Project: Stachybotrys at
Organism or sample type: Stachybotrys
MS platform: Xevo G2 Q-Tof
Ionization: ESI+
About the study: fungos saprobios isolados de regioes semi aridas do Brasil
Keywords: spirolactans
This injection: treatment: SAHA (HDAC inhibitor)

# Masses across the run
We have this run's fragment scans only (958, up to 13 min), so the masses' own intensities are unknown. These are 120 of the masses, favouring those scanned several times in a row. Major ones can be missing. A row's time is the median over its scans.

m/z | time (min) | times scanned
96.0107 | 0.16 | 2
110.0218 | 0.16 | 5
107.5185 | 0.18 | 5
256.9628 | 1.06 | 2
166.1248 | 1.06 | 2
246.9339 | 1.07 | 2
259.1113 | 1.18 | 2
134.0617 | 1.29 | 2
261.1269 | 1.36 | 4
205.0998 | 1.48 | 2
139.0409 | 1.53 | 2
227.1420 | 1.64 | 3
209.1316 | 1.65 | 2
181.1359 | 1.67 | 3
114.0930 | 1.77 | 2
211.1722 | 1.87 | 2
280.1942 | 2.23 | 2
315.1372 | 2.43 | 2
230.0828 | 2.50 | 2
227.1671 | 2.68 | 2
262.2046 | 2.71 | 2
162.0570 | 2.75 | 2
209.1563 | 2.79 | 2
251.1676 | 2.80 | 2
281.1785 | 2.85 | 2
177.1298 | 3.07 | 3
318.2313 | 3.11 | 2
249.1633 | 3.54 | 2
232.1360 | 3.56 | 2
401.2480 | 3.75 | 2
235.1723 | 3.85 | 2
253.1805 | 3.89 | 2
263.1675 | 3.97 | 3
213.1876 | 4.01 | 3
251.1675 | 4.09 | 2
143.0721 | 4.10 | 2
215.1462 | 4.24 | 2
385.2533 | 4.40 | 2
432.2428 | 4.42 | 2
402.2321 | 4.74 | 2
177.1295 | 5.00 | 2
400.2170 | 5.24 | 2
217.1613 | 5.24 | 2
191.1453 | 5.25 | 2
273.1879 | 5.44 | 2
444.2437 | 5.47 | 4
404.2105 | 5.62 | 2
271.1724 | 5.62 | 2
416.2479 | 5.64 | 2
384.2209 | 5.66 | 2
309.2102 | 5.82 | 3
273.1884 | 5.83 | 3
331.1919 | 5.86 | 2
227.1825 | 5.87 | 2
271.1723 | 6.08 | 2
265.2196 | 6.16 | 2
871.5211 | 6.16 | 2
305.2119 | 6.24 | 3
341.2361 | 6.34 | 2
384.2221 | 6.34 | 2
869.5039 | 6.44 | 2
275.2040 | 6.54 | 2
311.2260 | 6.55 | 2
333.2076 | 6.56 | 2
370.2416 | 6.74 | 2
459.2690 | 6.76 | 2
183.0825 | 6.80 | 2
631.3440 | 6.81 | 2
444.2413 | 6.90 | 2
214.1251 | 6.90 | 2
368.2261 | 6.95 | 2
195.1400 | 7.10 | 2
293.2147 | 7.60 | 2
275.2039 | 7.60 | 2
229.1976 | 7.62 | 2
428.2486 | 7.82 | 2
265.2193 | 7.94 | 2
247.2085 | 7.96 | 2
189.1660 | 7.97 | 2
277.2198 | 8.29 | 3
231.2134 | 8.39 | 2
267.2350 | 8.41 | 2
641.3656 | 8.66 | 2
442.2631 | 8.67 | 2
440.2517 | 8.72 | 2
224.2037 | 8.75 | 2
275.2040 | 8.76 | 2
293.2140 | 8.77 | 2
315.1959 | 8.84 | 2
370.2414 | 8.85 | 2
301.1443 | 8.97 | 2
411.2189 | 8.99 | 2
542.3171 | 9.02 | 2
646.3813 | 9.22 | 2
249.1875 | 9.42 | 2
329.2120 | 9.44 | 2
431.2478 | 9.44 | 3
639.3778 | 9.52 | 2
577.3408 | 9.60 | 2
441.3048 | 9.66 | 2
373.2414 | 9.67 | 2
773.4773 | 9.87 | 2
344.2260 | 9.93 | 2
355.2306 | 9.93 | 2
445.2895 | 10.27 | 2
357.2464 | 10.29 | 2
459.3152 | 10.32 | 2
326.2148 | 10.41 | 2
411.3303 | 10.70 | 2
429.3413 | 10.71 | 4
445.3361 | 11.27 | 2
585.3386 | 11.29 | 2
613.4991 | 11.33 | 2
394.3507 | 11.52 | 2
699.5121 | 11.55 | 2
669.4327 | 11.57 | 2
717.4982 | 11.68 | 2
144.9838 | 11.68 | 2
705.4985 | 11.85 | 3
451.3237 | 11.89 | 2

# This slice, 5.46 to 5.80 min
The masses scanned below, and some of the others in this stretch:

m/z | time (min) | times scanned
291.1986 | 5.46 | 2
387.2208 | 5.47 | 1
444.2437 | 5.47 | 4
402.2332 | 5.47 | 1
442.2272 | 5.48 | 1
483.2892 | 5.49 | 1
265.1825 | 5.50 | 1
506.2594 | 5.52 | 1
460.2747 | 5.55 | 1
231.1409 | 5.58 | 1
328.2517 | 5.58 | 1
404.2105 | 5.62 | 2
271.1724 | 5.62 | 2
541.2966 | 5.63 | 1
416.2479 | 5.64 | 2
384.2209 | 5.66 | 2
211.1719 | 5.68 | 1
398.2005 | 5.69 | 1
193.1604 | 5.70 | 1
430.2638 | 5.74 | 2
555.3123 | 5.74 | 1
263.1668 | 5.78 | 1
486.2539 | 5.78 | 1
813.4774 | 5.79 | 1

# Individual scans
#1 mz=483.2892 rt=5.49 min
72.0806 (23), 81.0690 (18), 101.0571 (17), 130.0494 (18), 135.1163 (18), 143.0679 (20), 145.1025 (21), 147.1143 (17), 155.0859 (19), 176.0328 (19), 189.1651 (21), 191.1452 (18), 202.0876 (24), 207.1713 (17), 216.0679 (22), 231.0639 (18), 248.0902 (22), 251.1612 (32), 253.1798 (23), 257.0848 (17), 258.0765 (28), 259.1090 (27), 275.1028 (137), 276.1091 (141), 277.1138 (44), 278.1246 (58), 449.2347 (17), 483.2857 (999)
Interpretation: By mass alone: 155.0859 C12H11+, 135.1163 C10H15+, 130.0494 C5H8NO3+, 72.0806 C4H10N+.

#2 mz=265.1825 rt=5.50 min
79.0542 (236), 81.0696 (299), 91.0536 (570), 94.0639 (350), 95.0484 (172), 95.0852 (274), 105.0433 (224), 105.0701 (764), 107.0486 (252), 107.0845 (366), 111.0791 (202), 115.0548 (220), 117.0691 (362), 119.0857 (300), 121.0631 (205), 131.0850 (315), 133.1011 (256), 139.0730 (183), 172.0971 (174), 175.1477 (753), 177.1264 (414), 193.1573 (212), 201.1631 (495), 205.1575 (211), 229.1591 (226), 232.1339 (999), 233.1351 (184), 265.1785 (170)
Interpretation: The ion is C16H25O3+. Confidence 0.98.
Peak formulas, by exact mass:
  79.0542 = C6H7+
  81.0696 = C6H9+
  91.0536 = C7H7+
  95.0484 = C6H7O+
  95.0852 = C7H11+
  105.0701 = C8H9+
  107.0486 = C7H7O+
  107.0845 = C8H11+
  111.0791 = C7H11O+
  115.0548 = C9H7+
  117.0691 = C9H9+
  119.0857 = C9H11+
  131.0850 = C10H11+
  175.1477 = C13H19+ loss of C3H6O3
  177.1264 = C12H17O+ loss of C4H8O2
  193.1573 = C13H21O+ loss of C3H4O2
  201.1631 = C15H21+ loss of CH2O2 + H2O
  205.1575 = C14H21O+ loss of C2H4O2
  229.1591 = C16H21O+ loss of 2 H2O
  265.1785 = precursor

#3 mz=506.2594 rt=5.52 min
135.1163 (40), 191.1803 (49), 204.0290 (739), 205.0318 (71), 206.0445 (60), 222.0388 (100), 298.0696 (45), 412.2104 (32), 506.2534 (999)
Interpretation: By mass alone: 135.1163 C10H15+. Ranked ion formulas (unconfirmed): C25H41NNaO6S+ 0.08.

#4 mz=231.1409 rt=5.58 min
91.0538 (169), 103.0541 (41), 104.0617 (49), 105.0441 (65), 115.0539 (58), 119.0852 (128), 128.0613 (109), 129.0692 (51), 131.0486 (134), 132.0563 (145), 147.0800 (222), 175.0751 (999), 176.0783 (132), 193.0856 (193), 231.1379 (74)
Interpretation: The ion is C15H19O2+. Confidence 1.00.
Peak formulas, by exact mass:
  91.0538 = C7H7+
  103.0541 = C8H7+
  115.0539 = C9H7+
  119.0852 = C9H11+
  128.0613 = C10H8+•
  129.0692 = C10H9+
  131.0486 = C9H7O+
  132.0563 = C9H8O+•
  147.0800 = C10H11O+ loss of C5H8O
  175.0751 = C11H11O2+ loss of C4H8
  231.1379 = precursor

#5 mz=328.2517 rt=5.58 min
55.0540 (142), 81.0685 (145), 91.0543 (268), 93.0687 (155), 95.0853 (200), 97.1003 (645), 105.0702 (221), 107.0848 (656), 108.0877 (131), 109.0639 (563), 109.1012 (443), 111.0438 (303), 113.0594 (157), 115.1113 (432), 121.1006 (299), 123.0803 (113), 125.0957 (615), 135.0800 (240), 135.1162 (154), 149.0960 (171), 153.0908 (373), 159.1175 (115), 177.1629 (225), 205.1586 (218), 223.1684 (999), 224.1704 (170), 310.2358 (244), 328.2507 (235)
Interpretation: The ion is C18H34NO4+. Confidence 0.99.
Peak formulas, by exact mass:
  55.0540 = C4H7+
  91.0543 = C7H7+
  93.0687 = C7H9+
  95.0853 = C7H11+
  97.1003 = C7H13+
  105.0702 = C8H9+
  107.0848 = C8H11+
  109.0639 = C7H9O+
  109.1012 = C8H13+
  111.0438 = C6H7O2+
  113.0594 = C6H9O2+
  115.1113 = C7H15O+
  123.0803 = C8H11O+
  125.0957 = C8H13O+
  135.0800 = C9H11O+
  135.1162 = C10H15+
  149.0960 = C10H13O+
  153.0908 = C9H13O2+
  159.1175 = C12H15+
  177.1629 = C13H21+
  223.1684 = C14H23O2+
  310.2358 = C18H32NO3+ loss of H2O
  328.2507 = precursor

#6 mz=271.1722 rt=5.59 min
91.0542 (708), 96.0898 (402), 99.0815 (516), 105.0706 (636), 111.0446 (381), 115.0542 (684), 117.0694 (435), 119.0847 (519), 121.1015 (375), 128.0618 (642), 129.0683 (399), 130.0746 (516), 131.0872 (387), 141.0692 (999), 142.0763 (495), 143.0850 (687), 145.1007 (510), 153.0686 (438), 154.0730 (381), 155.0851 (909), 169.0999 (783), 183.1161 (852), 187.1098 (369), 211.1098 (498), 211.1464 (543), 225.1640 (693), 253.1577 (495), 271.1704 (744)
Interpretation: The ion is C18H23O2+. Confidence 1.00.
Peak formulas, by exact mass:
  91.0542 = C7H7+
  105.0706 = C8H9+
  111.0446 = C6H7O2+
  115.0542 = C9H7+
  117.0694 = C9H9+
  119.0847 = C9H11+
  128.0618 = C10H8+•
  141.0692 = C11H9+
  143.0850 = C11H11+
  145.1007 = C11H13+
  153.0686 = C12H9+
  155.0851 = C12H11+
  169.0999 = C13H13+
  183.1161 = C14H15+ loss of C4H8O2
  211.1098 = C15H15O+ loss of C3H8O
  211.1464 = C16H19+ loss of C2H4O2
  225.1640 = C17H21+ loss of CH2O2
  253.1577 = C18H21O+ loss of H2O
  271.1704 = precursor

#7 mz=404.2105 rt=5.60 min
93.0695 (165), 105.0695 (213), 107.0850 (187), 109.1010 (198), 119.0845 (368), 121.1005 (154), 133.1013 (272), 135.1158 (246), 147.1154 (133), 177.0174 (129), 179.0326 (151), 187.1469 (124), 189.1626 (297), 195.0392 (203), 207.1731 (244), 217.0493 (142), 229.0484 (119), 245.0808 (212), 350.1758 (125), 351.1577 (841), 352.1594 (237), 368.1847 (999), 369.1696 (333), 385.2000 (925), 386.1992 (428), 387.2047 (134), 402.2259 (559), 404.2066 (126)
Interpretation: Ion C22H30NO6+, likely [M+H]+ of C22H29NO6; structure open. Confidence 0.76.
Peak formulas, by exact mass:
  93.0695 = C7H9+
  105.0695 = C8H9+
  107.0850 = C8H11+
  109.1010 = C8H13+
  119.0845 = C9H11+
  135.1158 = C10H15+
  147.1154 = C11H15+
  177.0174 = C9H5O4+
  179.0326 = C9H7O4+
  187.1469 = C14H19+
  189.1626 = C14H21+
  207.1731 = C14H23O+
  217.0493 = C12H9O4+
  229.0484 = C13H9O4+
  245.0808 = C14H13O4+
  350.1758 = C22H24NO3+ loss of 3 H2O
  351.1577 = C22H23O4+ loss of 2 H2O + NH3
  368.1847 = C22H26NO4+ loss of 2 H2O
  369.1696 = C22H25O5+ loss of H2O + NH3
  404.2066 = precursor

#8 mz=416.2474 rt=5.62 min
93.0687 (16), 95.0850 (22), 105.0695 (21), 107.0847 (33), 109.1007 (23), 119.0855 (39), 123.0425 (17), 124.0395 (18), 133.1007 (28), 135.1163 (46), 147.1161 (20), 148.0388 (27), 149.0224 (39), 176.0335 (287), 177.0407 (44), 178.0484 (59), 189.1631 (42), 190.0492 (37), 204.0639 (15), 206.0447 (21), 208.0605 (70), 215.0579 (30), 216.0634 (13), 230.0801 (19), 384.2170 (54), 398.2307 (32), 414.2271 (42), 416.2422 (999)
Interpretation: Ion C24H34NO5+, likely [M+H]+ of C24H33NO5; structure open. Confidence 0.91.
Candidates for C24H33NO5 [M+H]+, with the chance of each:
  COC1NC(=O)c2cc(O)c3c(c21)OC1(C3)C(C)CCC2C(C)(C)C(O)CCC21C (in silico): 0.13
  COC1NC(=O)c2cc(O)c3c(c21)OC12CCC(O)C(C)(C)C1CCC(C)C2(C)C3: 0.05
  not listed: 0.82
Peak formulas, by exact mass:
  93.0687 = C7H9+
  95.0850 = C7H11+
  105.0695 = C8H9+
  107.0847 = C8H11+
  109.1007 = C8H13+
  119.0855 = C9H11+
  124.0395 = C6H6NO2+
  135.1163 = C10H15+
  147.1161 = C11H15+
  148.0388 = C8H6NO2+
  149.0224 = C8H5O3+
  176.0335 = C9H6NO3+
  177.0407 = C9H7NO3+•
  178.0484 = C9H8NO3+
  189.1631 = C14H21+
  190.0492 = C10H8NO3+
  204.0639 = C11H10NO3+
  206.0447 = C10H8NO4+
  208.0605 = C10H10NO4+
  215.0579 = C12H9NO3+•
  230.0801 = C13H12NO3+
  384.2170 = C23H30NO4+ loss of CH4O
  398.2307 = C24H32NO4+ loss of H2O
  416.2422 = precursor

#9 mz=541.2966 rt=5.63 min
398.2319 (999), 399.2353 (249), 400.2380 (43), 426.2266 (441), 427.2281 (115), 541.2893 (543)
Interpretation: Ion C30H41N2O7+, likely [M+H]+ of C30H40N2O7; structure open. Confidence 0.97. Likely class: Carboxylic acids and derivatives.
Candidates for C30H40N2O7 [M+H]+, with the chance of each:
  CC1CCC2C(C)(C)C(O)CCC2(C)C12Cc1c(O)cc3c(c1O2)CN(CC(=O)N1CCCC1C(=O)O)C3=O (in silico): 0.10
  CC(C)=CCCC(C)=CCCC1(C)Oc2c(c(O)cc3c2CN(CC(=O)N2CCCC2C(=O)O)C3=O)CC1O (in silico): 0.04
  not listed: 0.86
Peak formulas, by exact mass:
  398.2319 = C24H32NO4+
  426.2266 = C25H32NO5+
  541.2893 = precursor

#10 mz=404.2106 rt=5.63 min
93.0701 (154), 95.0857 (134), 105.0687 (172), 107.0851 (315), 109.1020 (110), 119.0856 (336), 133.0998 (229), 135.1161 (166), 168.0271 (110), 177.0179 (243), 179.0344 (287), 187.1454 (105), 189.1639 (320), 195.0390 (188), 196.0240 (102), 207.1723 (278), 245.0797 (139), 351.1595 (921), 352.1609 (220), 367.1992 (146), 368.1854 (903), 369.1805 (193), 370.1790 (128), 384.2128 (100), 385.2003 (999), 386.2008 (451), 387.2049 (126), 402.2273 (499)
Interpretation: Ion C22H30NO6+, likely [M+H]+ of C22H29NO6; structure open. Confidence 0.77.
Peak formulas, by exact mass:
  93.0701 = C7H9+
  95.0857 = C7H11+
  105.0687 = C8H9+
  107.0851 = C8H11+
  109.1020 = C8H13+
  119.0856 = C9H11+
  135.1161 = C10H15+
  177.0179 = C9H5O4+
  179.0344 = C9H7O4+
  189.1639 = C14H21+
  196.0240 = C8H6NO5+
  245.0797 = C14H13O4+
  351.1595 = C22H23O4+ loss of 2 H2O + NH3
  368.1854 = C22H26NO4+ loss of 2 H2O
  370.1790 = C22H26O5+•

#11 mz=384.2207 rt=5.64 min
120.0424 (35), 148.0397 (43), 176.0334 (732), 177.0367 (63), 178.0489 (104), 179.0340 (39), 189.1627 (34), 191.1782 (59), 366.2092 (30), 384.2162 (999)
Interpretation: The ion is C23H30NO4+. Confidence 0.99. Likely class: Isoindoles and derivatives.
Peak formulas, by exact mass:
  148.0397 = C8H6NO2+
  176.0334 = C9H6NO3+
  178.0489 = C9H8NO3+
  179.0340 = C9H7O4+
  189.1627 = C14H21+
  191.1782 = C14H23+
  384.2162 = precursor

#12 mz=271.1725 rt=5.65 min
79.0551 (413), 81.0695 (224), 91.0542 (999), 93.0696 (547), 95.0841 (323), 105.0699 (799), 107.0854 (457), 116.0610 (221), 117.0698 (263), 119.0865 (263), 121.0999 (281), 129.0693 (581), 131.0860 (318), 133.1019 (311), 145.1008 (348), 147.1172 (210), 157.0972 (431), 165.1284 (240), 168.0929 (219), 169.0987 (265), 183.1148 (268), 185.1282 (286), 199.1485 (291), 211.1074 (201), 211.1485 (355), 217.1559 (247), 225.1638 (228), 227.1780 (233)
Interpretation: The ion is C18H23O2+. A better scan would help confirm this. Confidence 0.96.
Peak formulas, by exact mass:
  79.0551 = C6H7+
  81.0695 = C6H9+
  91.0542 = C7H7+
  93.0696 = C7H9+
  105.0699 = C8H9+
  107.0854 = C8H11+
  116.0610 = C9H8+•
  117.0698 = C9H9+
  129.0693 = C10H9+
  131.0860 = C10H11+
  145.1008 = C11H13+
  147.1172 = C11H15+
  168.0929 = C13H12+•
  199.1485 = C15H19+ loss of C3H4O2
  211.1485 = C16H19+ loss of C2H4O2
  225.1638 = C17H21+ loss of CH2O2
  227.1780 = C17H23+ loss of CO2

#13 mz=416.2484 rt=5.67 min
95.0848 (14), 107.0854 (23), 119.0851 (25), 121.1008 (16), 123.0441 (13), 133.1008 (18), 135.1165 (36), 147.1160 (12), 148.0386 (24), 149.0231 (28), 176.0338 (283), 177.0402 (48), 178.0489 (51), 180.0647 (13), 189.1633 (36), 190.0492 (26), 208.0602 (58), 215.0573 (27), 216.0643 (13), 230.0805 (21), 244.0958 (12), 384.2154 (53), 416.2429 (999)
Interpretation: Ion C24H34NO5+, likely [M+H]+ of C24H33NO5; structure open. Confidence 0.91.
Candidates for C24H33NO5 [M+H]+, with the chance of each:
  COC1NC(=O)c2cc(O)c3c(c21)OC1(C3)C(C)CCC2C(C)(C)C(O)CCC21C (in silico): 0.13
  COC1NC(=O)c2cc(O)c3c(c21)OC12CCC(O)C(C)(C)C1CCC(C)C2(C)C3: 0.05
  not listed: 0.82
Peak formulas, by exact mass:
  95.0848 = C7H11+
  107.0854 = C8H11+
  119.0851 = C9H11+
  123.0441 = C7H7O2+
  135.1165 = C10H15+
  147.1160 = C11H15+
  148.0386 = C8H6NO2+
  149.0231 = C8H5O3+
  176.0338 = C9H6NO3+
  178.0489 = C9H8NO3+
  180.0647 = C9H10NO3+
  189.1633 = C14H21+
  190.0492 = C10H8NO3+
  208.0602 = C10H10NO4+
  216.0643 = C12H10NO3+
  230.0805 = C13H12NO3+
  244.0958 = C14H14NO3+
  384.2154 = C23H30NO4+ loss of CH4O
  416.2429 = precursor

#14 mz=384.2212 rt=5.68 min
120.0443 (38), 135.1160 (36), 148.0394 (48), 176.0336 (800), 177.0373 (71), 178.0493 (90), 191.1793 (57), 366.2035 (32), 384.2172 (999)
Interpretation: Ion C23H30NO4+, likely [M+H]+ of C23H29NO4; structure open. Confidence 0.94. Likely class: Isoindoles and derivatives.
Candidates, with the chance of each:
  CC1CCC2C(C)(C)C(O)CCC2(C)C12Cc1c(O)cc3c(c1O2)C=NC3=O as [M+H]+ (in silico): 0.09
  Chartarlactam J, CC1CCC2C(C)(C)C(O)C(O)CC2(C)C12Cc1c(O)cc3c(c1O2)CN=C3O as [M+H-H2O]+: 0.07
  not listed: 0.84
Peak formulas, by exact mass:
  120.0443 = C7H6NO+
  135.1160 = C10H15+
  148.0394 = C8H6NO2+
  176.0336 = C9H6NO3+
  178.0493 = C9H8NO3+
  191.1793 = C14H23+
  366.2035 = C23H28NO3+ loss of H2O
  384.2172 = precursor

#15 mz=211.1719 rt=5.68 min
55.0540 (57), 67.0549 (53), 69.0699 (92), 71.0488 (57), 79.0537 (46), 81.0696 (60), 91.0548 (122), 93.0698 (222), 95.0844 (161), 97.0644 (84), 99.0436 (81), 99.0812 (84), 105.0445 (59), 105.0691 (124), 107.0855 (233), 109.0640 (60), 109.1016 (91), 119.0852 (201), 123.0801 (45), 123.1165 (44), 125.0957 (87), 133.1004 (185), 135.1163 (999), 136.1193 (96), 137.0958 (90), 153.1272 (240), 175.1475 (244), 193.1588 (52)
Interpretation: Ion C13H23O2+, likely [M+H]+ of C13H22O2; structure open. Confidence 0.96.
Peak formulas, by exact mass:
  55.0540 = C4H7+
  67.0549 = C5H7+
  69.0699 = C5H9+
  71.0488 = C4H7O+
  79.0537 = C6H7+
  81.0696 = C6H9+
  91.0548 = C7H7+
  93.0698 = C7H9+
  95.0844 = C7H11+
  97.0644 = C6H9O+
  99.0436 = C5H7O2+
  99.0812 = C6H11O+
  105.0691 = C8H9+
  107.0855 = C8H11+
  109.0640 = C7H9O+
  109.1016 = C8H13+
  123.0801 = C8H11O+ loss of C5H12O
  123.1165 = C9H15+ loss of C4H8O2
  125.0957 = C8H13O+ loss of C5H10O
  135.1163 = C10H15+ loss of C3H8O2
  137.0958 = C9H13O+ loss of C4H10O
  153.1272 = C10H17O+ loss of C3H6O
  175.1475 = C13H19+ loss of 2 H2O
  193.1588 = C13H21O+ loss of H2O

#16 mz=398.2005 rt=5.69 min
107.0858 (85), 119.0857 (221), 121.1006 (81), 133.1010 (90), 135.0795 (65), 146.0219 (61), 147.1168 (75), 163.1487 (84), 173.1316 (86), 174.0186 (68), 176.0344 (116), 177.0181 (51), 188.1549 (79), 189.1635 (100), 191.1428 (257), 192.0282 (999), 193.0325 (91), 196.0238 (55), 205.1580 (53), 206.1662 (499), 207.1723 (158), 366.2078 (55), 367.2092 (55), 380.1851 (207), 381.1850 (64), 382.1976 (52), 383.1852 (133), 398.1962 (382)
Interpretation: Tentative composition C23H28NO5+. Confidence 0.82. Likely class: Isoindoles and derivatives.
Candidates for C23H27NO5 [M+H]+, with the chance of each:
  CC1CCC2C(C)(C)C(=O)CCC23Oc2c(c(O)cc4c2C(=O)NC4=O)CC13C: 0.19
  not listed: 0.81
Peak formulas, by exact mass:
  107.0858 = C8H11+
  119.0857 = C9H11+
  135.0795 = C9H11O+
  147.1168 = C11H15+
  163.1487 = C12H19+
  173.1316 = C13H17+
  176.0344 = C9H6NO3+
  177.0181 = C9H5O4+
  189.1635 = C14H21+
  191.1428 = C13H19O+
  192.0282 = C9H6NO4+
  196.0238 = C8H6NO5+
  205.1580 = C14H21O+
  206.1662 = C14H22O+•
  380.1851 = C23H26NO4+ loss of H2O
  398.1962 = precursor

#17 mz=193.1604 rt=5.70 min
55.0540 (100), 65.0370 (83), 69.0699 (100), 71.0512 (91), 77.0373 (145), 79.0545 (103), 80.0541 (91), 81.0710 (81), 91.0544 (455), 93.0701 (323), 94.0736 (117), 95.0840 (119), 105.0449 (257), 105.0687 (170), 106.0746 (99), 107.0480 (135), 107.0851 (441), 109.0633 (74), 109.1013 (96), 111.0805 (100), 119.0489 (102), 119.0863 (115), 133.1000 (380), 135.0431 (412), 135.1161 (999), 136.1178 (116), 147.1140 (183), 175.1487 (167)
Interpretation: Elutes with scan 15, and the two masses fit one molecule, C13H22O2, as [M+H]+ there and [M+H-H2O]+ here. That would make the ion C13H21O+.
Peak formulas, by exact mass:
  55.0540 = C4H7+
  69.0699 = C5H9+
  77.0373 = C6H5+
  79.0545 = C6H7+
  91.0544 = C7H7+
  93.0701 = C7H9+
  105.0687 = C8H9+ loss of C5H12O
  107.0480 = C7H7O+ loss of C6H14
  107.0851 = C8H11+ loss of C5H10O
  109.1013 = C8H13+ loss of C5H8O
  111.0805 = C7H11O+ loss of C6H10
  119.0863 = C9H11+ loss of C4H10O
  135.1161 = C10H15+ loss of C3H6O
  175.1487 = C13H19+ loss of H2O

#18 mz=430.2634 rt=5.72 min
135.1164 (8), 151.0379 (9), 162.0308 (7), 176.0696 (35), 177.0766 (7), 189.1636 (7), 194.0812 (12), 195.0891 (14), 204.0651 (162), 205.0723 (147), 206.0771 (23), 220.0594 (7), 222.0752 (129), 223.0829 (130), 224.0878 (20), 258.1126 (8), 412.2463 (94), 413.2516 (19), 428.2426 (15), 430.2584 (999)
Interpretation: [M+H]+ of C25H35NO5; probably Stachybotramide, CC1CCC2C(C)(C)C(O)CCC2(C)C12Cc1c(O)cc3c(c1O2)CN(CCO)C3=O or a near isomer. Confidence 0.86. Likely class: Isoindoles and derivatives.
Candidates for C25H35NO5 [M+H]+, with the chance of each:
  Stachybotramide, CC1CCC2C(C)(C)C(O)CCC2(C)C12Cc1c(O)cc3c(c1O2)CN(CCO)C3=O: 0.24
  Stachybotrin, CC1CCC2C(C)(C)C(O)CCC2(C)C12Cc1c(O)cc(C3=NCCO3)c(CO)c1O2: 0.08
  Chartarlactam H, CC1CCC2C(C)(C)C(O)CCC2(C)C12Cc1c(O)cc3c(c1O2)C(=O)N(CCO)C3: 0.05
  Spirodihydrobenzofuranlactam II, CC1CCC2C(C)(C)C(O)CCC2(C)C12Cc1c(cc3c(c1O)CN(CCO)C3=O)O2: 0.05
  not listed: 0.58
Peak formulas, by exact mass:
  135.1164 = C10H15+
  151.0379 = C8H7O3+
  176.0696 = C10H10NO2+
  189.1636 = C14H21+
  194.0812 = C10H12NO3+
  204.0651 = C11H10NO3+
  205.0723 = C11H11NO3+•
  220.0594 = C11H10NO4+
  222.0752 = C11H12NO4+
  223.0829 = C11H13NO4+•
  258.1126 = C15H16NO3+
  412.2463 = C25H34NO4+ loss of H2O
  430.2584 = precursor

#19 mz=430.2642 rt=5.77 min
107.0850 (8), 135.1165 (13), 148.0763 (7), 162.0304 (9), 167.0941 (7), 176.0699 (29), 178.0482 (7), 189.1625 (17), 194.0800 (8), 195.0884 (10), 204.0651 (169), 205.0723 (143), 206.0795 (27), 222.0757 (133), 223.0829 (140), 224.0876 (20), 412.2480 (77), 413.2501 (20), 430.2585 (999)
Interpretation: [M+H]+ of C25H35NO5; probably Stachybotramide, CC1CCC2C(C)(C)C(O)CCC2(C)C12Cc1c(O)cc3c(c1O2)CN(CCO)C3=O or a near isomer. Confidence 0.86. Likely class: Isoindoles and derivatives.
Candidates for C25H35NO5 [M+H]+, with the chance of each:
  Stachybotramide, CC1CCC2C(C)(C)C(O)CCC2(C)C12Cc1c(O)cc3c(c1O2)CN(CCO)C3=O: 0.24
  Stachybotrin, CC1CCC2C(C)(C)C(O)CCC2(C)C12Cc1c(O)cc(C3=NCCO3)c(CO)c1O2: 0.08
  Chartarlactam H, CC1CCC2C(C)(C)C(O)CCC2(C)C12Cc1c(O)cc3c(c1O2)C(=O)N(CCO)C3: 0.05
  Spirodihydrobenzofuranlactam II, CC1CCC2C(C)(C)C(O)CCC2(C)C12Cc1c(cc3c(c1O)CN(CCO)C3=O)O2: 0.05
  not listed: 0.58
Peak formulas, by exact mass:
  107.0850 = C8H11+
  135.1165 = C10H15+
  148.0763 = C9H10NO+
  176.0699 = C10H10NO2+
  189.1625 = C14H21+
  194.0800 = C10H12NO3+
  204.0651 = C11H10NO3+
  205.0723 = C11H11NO3+•
  206.0795 = C11H12NO3+
  222.0757 = C11H12NO4+
  223.0829 = C11H13NO4+•
  412.2480 = C25H34NO4+ loss of H2O
  430.2585 = precursor

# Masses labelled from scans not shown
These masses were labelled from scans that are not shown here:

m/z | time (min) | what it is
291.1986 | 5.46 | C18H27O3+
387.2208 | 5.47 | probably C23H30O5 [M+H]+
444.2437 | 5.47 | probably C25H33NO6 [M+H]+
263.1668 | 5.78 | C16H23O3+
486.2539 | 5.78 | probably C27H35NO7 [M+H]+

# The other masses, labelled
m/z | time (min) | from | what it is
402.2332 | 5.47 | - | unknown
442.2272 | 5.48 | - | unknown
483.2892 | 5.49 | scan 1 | unknown
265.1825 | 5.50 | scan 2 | C16H25O3+
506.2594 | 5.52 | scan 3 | unknown
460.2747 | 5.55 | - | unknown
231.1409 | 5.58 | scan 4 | C15H19O2+
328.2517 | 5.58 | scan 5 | C18H34NO4+
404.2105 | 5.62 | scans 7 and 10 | probably C22H29NO6 [M+H]+
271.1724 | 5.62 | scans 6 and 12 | C18H23O2+
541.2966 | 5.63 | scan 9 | probably C30H40N2O7 [M+H]+
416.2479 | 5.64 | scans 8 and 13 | probably C24H33NO5 [M+H]+
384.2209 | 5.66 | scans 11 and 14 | probably C23H29NO4 [M+H]+
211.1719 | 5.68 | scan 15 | probably C13H22O2 [M+H]+
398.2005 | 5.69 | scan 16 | tentatively C23H28NO5+
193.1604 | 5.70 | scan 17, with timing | probably [M+H-H2O]+ of the molecule that gives 211.1719 (C13H22O2)
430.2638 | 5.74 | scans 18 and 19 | likely Stachybotramide or an isomer, C25H35NO5 [M+H]+
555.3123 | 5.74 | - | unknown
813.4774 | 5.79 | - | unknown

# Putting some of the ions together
- At 5.68 min, 2 masses probably come from one molecule, C13H22O2: 211.1719 [M+H]+ and 193.1604 [M+H-H2O]+.